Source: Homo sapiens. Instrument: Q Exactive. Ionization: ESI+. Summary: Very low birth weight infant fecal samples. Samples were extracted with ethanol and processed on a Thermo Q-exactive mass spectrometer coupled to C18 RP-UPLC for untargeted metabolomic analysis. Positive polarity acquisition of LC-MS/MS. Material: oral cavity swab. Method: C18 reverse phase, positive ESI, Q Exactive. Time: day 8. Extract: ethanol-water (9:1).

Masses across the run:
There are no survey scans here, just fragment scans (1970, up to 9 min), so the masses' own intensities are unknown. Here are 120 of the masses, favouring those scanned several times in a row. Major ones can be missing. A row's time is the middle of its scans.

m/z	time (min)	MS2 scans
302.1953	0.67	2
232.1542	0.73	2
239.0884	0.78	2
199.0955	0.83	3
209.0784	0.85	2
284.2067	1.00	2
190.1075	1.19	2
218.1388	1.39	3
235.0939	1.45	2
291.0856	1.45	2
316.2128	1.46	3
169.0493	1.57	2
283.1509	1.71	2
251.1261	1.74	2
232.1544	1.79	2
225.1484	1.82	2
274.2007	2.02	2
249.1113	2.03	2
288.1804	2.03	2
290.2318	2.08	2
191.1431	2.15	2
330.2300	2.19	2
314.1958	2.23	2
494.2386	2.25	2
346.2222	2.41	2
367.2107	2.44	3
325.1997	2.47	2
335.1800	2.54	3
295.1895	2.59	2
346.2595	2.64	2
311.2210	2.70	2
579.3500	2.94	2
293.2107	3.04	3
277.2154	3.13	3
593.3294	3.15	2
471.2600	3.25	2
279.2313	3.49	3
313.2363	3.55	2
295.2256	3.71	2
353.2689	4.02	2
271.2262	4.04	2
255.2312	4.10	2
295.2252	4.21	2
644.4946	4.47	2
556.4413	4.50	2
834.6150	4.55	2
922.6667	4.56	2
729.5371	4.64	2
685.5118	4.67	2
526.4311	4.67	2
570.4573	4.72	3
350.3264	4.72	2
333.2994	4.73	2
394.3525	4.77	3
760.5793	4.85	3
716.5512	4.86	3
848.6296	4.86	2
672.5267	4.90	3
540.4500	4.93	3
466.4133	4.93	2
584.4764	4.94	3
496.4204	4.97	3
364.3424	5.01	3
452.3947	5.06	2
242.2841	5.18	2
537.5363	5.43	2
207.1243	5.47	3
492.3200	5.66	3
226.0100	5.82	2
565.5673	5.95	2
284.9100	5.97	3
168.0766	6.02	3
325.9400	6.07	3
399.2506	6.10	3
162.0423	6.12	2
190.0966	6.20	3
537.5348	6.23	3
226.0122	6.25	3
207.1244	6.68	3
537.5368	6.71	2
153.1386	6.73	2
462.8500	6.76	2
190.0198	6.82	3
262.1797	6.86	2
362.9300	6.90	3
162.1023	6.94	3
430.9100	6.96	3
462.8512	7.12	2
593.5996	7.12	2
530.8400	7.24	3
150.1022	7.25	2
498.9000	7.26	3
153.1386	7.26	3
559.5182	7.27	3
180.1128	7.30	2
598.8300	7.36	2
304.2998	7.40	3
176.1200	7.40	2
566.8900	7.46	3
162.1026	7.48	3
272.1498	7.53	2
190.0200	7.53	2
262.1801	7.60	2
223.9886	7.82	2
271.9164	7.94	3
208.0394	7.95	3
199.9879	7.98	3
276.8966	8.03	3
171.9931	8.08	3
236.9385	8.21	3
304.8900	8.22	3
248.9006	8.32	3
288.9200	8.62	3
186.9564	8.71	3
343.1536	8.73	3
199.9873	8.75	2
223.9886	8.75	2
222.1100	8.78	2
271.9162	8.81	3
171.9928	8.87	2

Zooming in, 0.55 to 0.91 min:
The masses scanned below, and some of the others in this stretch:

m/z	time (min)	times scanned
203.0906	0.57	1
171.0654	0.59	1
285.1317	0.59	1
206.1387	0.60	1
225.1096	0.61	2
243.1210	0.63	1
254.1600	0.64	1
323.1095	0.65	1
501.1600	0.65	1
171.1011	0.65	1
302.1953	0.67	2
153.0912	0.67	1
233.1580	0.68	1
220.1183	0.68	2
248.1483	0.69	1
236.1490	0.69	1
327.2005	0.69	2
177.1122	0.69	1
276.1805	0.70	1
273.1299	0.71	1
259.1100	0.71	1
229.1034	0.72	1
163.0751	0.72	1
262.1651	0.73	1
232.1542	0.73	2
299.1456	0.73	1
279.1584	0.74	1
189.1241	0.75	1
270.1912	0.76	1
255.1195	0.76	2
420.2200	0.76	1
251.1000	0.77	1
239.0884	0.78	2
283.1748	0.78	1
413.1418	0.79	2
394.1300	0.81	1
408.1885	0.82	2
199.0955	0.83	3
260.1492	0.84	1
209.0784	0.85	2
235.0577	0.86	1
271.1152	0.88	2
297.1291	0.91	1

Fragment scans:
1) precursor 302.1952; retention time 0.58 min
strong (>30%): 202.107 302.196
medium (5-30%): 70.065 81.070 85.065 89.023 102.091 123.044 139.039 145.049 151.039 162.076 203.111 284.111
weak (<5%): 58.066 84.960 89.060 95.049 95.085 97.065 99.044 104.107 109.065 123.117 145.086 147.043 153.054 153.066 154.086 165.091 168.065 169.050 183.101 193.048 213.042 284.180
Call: Assigned product ions: 202.107 C9H16NO4+, 162.076 C6H12NO4+, 151.039 C8H7O3+, 145.049 C6H9O4+. Ion formula probably C15H28NO5+. Confidence 0.56.
Ranked candidates for C15H27NO5 [M+H]+:
CC1(C)CC(O)CC(C)(C)N1CCOC(=O)CCC(=O)O (0.22)
CC1(C)CC(O)CC(C)(C)N1CCOC(=O)CCOC=O (0.08)
none of these (0.70)

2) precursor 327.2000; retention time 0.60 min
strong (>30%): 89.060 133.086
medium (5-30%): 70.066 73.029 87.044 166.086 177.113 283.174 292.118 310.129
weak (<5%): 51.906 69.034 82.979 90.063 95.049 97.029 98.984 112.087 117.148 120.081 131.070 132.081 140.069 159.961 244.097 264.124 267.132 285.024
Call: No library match. Formula: undetermined. Small ions: 89.060 C4H9O2+, 87.044 C4H7O2+, 73.029 C3H5O2+, 70.066 C4H8N+. Often a marker: 89.060 (polyethylene glycol unit), 70.066 (proline immonium); isomers are possible.

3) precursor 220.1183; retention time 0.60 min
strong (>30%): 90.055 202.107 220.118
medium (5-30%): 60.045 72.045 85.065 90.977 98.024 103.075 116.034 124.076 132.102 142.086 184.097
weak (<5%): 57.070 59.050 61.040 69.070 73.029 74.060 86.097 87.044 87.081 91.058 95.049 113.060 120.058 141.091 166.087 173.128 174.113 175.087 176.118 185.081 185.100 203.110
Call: Neutral losses: H2O (water) to 202.107, H4O2 (two waters) to 184.097. Level 2: pantothenic acid | C9H17NO5 | [M+H]+ | CC(C)(CO)C(O)C(=O)NCCC(=O)O

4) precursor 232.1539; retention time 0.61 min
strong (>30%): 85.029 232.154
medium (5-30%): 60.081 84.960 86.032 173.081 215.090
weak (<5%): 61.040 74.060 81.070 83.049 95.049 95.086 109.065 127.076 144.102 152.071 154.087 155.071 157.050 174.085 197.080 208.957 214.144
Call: Fragment formulas: 173.081 C8H13O4+, 127.076 C7H11O2+, 85.029 C4H5O2+, 60.081 C3H10N+. CAR 4:0, C11H21NO4, [M+H]+; acylcarnitine by its class-specific fragments.

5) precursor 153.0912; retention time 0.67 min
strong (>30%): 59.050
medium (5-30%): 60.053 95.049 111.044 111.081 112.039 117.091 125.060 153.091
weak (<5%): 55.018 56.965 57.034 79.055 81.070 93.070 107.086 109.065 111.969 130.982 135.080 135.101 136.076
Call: Assigned ions: 111.081 C7H11O+, 95.049 C6H7O+, 59.050 C3H7O+. The ion is C9H13O2+. Confidence 0.98.

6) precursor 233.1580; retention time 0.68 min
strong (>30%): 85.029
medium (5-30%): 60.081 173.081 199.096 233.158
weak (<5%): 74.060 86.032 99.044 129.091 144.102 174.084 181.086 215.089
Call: Ion formula probably C11H22NO4+. What was isolated is the M+1 isotope of that ion. Confidence 0.86.

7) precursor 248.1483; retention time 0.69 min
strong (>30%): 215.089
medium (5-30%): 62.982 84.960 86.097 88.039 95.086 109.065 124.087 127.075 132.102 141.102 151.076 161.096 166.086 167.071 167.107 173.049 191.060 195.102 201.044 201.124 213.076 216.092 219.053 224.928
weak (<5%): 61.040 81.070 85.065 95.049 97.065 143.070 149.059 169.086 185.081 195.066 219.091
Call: Ion formula probably C11H22NO5+. This scan alone may not settle the call.

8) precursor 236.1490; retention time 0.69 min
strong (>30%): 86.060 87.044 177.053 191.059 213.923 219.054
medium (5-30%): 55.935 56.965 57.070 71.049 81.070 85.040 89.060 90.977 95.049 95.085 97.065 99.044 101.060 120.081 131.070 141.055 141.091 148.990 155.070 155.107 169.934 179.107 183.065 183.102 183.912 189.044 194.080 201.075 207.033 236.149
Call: Assigned product ions: 155.107 C9H15O2+, 120.081 C8H10N+, 87.044 C4H7O2+, 86.060 C4H8NO+. Ion formula probably C10H22NO5+. Confidence 0.54.
Ranked candidates for C10H21NO5 [M+H]+:
2-[2-(2-hydroxyethoxy)ethoxy]ethyl 4-aminobutanoate, NCCCC(=O)OCCOCCOCCO (0.44)
none of these (0.56)

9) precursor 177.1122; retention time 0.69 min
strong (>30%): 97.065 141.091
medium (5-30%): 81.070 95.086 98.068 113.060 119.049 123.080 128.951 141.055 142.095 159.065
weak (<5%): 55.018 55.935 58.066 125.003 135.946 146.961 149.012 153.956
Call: Fragment formulas: 141.091 C8H13O2+, 123.080 C8H11O+, 113.060 C6H9O2+, 97.065 C6H9O+. Ion C8H17O4+, likely [M+H]+ of C8H16O4; structure open. Confidence 0.95.
Ranked candidates for C8H16O4 [M+H]+:
CC(O)C1(O)CCC(O)OC1C (in silico) (0.18)
2,3-Dihydropyrenophorolic acid, CC(O)CCC(O)CCC(=O)O (0.04)
none of these (0.78)

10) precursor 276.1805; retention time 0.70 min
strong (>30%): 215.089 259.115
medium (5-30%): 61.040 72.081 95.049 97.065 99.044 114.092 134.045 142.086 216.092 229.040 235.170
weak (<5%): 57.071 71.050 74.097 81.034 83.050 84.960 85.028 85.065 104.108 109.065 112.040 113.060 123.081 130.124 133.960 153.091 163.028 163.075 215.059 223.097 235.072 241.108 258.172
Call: Ion formula probably C13H26NO5+. This scan alone may not settle the call. Some main peaks are unassigned, so the spectrum may be mixed.

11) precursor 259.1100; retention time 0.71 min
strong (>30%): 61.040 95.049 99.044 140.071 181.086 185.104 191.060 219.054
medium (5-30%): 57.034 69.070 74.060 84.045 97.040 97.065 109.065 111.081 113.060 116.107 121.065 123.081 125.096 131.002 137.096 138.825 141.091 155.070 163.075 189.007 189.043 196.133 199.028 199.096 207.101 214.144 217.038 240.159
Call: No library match. Formula: undetermined. Small ions: 141.091 C8H13O2+, 84.045 C4H6NO+, 74.060 C3H8NO+, 69.070 C5H9+, 57.034 C3H5O+.

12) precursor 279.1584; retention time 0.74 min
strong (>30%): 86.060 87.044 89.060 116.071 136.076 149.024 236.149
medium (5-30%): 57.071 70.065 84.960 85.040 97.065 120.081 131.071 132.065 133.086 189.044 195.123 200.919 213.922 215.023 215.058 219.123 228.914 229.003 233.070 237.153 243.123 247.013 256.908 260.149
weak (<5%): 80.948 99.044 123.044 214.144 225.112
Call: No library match. Formula: undetermined. Small ions: 116.071 C5H10NO2+, 89.060 C4H9O2+, 87.044 C4H7O2+, 86.060 C4H8NO+, 85.040 C3H5N2O+. Often a marker: 89.060 (polyethylene glycol unit); isomers are possible.

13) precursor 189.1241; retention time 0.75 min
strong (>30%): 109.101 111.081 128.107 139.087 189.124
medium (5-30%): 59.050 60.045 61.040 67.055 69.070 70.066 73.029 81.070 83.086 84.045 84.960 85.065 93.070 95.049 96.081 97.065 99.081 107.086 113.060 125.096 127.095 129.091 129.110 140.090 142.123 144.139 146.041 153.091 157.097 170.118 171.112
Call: Ion formula probably C8H17N2O3+. This scan alone may not settle the call. Confidence 0.74.
Ranked candidates for C8H16N2O3 [M+H]+:
Gly-Leu, CC(C)CC(NC(=O)CN)C(=O)O (0.29)
none of these (0.71)

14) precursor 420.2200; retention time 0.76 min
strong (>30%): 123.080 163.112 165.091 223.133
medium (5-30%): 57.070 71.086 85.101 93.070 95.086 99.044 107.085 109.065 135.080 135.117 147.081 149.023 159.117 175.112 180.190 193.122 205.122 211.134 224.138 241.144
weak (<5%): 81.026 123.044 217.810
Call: Ion C19H34NO9+, likely [M+NH4]+ of C19H30O9; structure open. This scan alone may not settle the call. Confidence 0.79.

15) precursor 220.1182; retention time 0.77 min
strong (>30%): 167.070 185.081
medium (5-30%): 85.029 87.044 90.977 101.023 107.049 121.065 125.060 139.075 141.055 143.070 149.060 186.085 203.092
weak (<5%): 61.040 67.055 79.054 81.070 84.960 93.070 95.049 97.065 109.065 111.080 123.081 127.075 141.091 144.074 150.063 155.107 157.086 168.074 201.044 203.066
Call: Assigned product ions: 185.081 C9H13O4+, 167.070 C9H11O3+. Ion C9H18NO5+, likely [M+NH4]+ of C9H14O5; structure open. Confidence 0.99.
Ranked candidates for C9H14O5 [M+NH4]+:
3-hydroxy-4-(6-oxooxan-2-yl)butanoic acid, O=C(O)CC(O)CC1CCCC(=O)O1 (0.04)
4-oxononanedioic acid, O=C(O)CCCCC(=O)CCC(=O)O (0.04)
O=C(O)CCC1CCC(CC(=O)O)O1 (in silico) (0.03)
none of these (0.89)

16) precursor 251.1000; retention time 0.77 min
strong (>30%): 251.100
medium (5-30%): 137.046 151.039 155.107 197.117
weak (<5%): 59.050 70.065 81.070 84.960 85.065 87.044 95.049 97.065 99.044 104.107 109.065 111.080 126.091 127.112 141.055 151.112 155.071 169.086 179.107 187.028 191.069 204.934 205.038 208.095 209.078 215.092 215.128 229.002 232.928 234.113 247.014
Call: Ion formula probably C10H16N2NaO4+. Another ion of the same compound would help confirm this.

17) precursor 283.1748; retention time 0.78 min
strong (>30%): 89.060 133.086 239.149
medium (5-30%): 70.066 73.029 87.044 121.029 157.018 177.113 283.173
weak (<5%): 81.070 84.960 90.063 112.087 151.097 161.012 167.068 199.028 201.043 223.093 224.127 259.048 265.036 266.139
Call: Peaks explained: 239.149 C10H23O6+, 133.086 C6H13O3+, 89.060 C4H9O2+, 73.029 C3H5O2+. The ion is C12H27O7+. Confidence 1.00. Class: Organooxygen compounds. Possibly formed in the source.

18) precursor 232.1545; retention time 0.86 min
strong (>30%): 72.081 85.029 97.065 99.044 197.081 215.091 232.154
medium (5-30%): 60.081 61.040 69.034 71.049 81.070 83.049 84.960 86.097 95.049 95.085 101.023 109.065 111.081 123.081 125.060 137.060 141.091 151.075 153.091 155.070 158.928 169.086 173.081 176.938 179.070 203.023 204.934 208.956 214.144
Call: Assigned ions: 99.044 C5H7O2+, 97.065 C6H9O+, 85.029 C4H5O2+, 72.081 C4H10N+. [M+H]+ of CAR 4:0, C11H21NO4 (rule-based lipid annotation).

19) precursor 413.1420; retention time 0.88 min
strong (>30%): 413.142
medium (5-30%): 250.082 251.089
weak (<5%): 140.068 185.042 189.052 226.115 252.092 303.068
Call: Fragments: 251.089 C11H16NaO5+, 189.052 C9H10NaO3+. Ion C17H26NaO10+, likely [M+Na]+ of C17H26O10; structure open. Confidence 0.99.
Ranked candidates for C17H26O10 [M+Na]+:
COc1cc(CC(O)CO)cc(OC)c1OC1OC(CO)C(O)C(O)C1O (0.48)
none of these (0.52)

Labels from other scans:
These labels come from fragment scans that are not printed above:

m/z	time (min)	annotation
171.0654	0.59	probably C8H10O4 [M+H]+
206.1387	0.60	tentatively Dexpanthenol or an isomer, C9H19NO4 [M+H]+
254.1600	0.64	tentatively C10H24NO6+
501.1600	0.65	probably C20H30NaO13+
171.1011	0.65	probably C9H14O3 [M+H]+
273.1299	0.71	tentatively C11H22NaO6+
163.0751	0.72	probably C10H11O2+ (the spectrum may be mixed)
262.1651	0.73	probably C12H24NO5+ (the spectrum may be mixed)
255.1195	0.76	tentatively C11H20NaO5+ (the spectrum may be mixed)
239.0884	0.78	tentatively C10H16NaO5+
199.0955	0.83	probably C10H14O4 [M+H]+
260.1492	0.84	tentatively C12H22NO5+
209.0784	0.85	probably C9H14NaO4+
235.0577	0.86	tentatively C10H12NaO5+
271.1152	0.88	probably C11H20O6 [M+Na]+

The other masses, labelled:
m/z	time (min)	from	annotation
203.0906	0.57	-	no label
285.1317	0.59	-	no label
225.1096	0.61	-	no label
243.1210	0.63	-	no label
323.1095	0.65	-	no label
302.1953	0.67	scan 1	tentatively C15H28NO5+
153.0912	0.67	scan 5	C9H13O2+
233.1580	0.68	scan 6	perhaps an isotope peak of C11H22NO4+
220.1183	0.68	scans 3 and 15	putatively pantothenic acid, C9H17NO5 [M+H]+
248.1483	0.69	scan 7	tentatively C11H22NO5+
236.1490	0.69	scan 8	tentatively C10H22NO5+
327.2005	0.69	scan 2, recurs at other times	no label (perhaps background, or a peak's tail)
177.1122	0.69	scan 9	probably C8H16O4 [M+H]+
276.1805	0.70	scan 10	tentatively C13H26NO5+ (the spectrum may be mixed)
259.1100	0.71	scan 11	no label
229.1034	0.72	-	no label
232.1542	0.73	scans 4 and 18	CAR 4:0, C11H21NO4 [M+H]+
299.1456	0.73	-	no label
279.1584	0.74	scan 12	no label
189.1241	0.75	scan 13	tentatively C8H17N2O3+
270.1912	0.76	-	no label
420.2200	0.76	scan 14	probably C19H30O9 [M+NH4]+
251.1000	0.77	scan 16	tentatively C10H16N2NaO4+
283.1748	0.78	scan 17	C12H27O7+
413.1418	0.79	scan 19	probably C17H26O10 [M+Na]+
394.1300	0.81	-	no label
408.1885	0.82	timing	probably [M+NH4]+ of the molecule that gives 413.1418 (C17H26O10)
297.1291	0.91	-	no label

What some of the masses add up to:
- At 0.79 min, 2 masses probably come from one molecule, C17H26O10: 413.1418 [M+Na]+ and 408.1885 [M+NH4]+.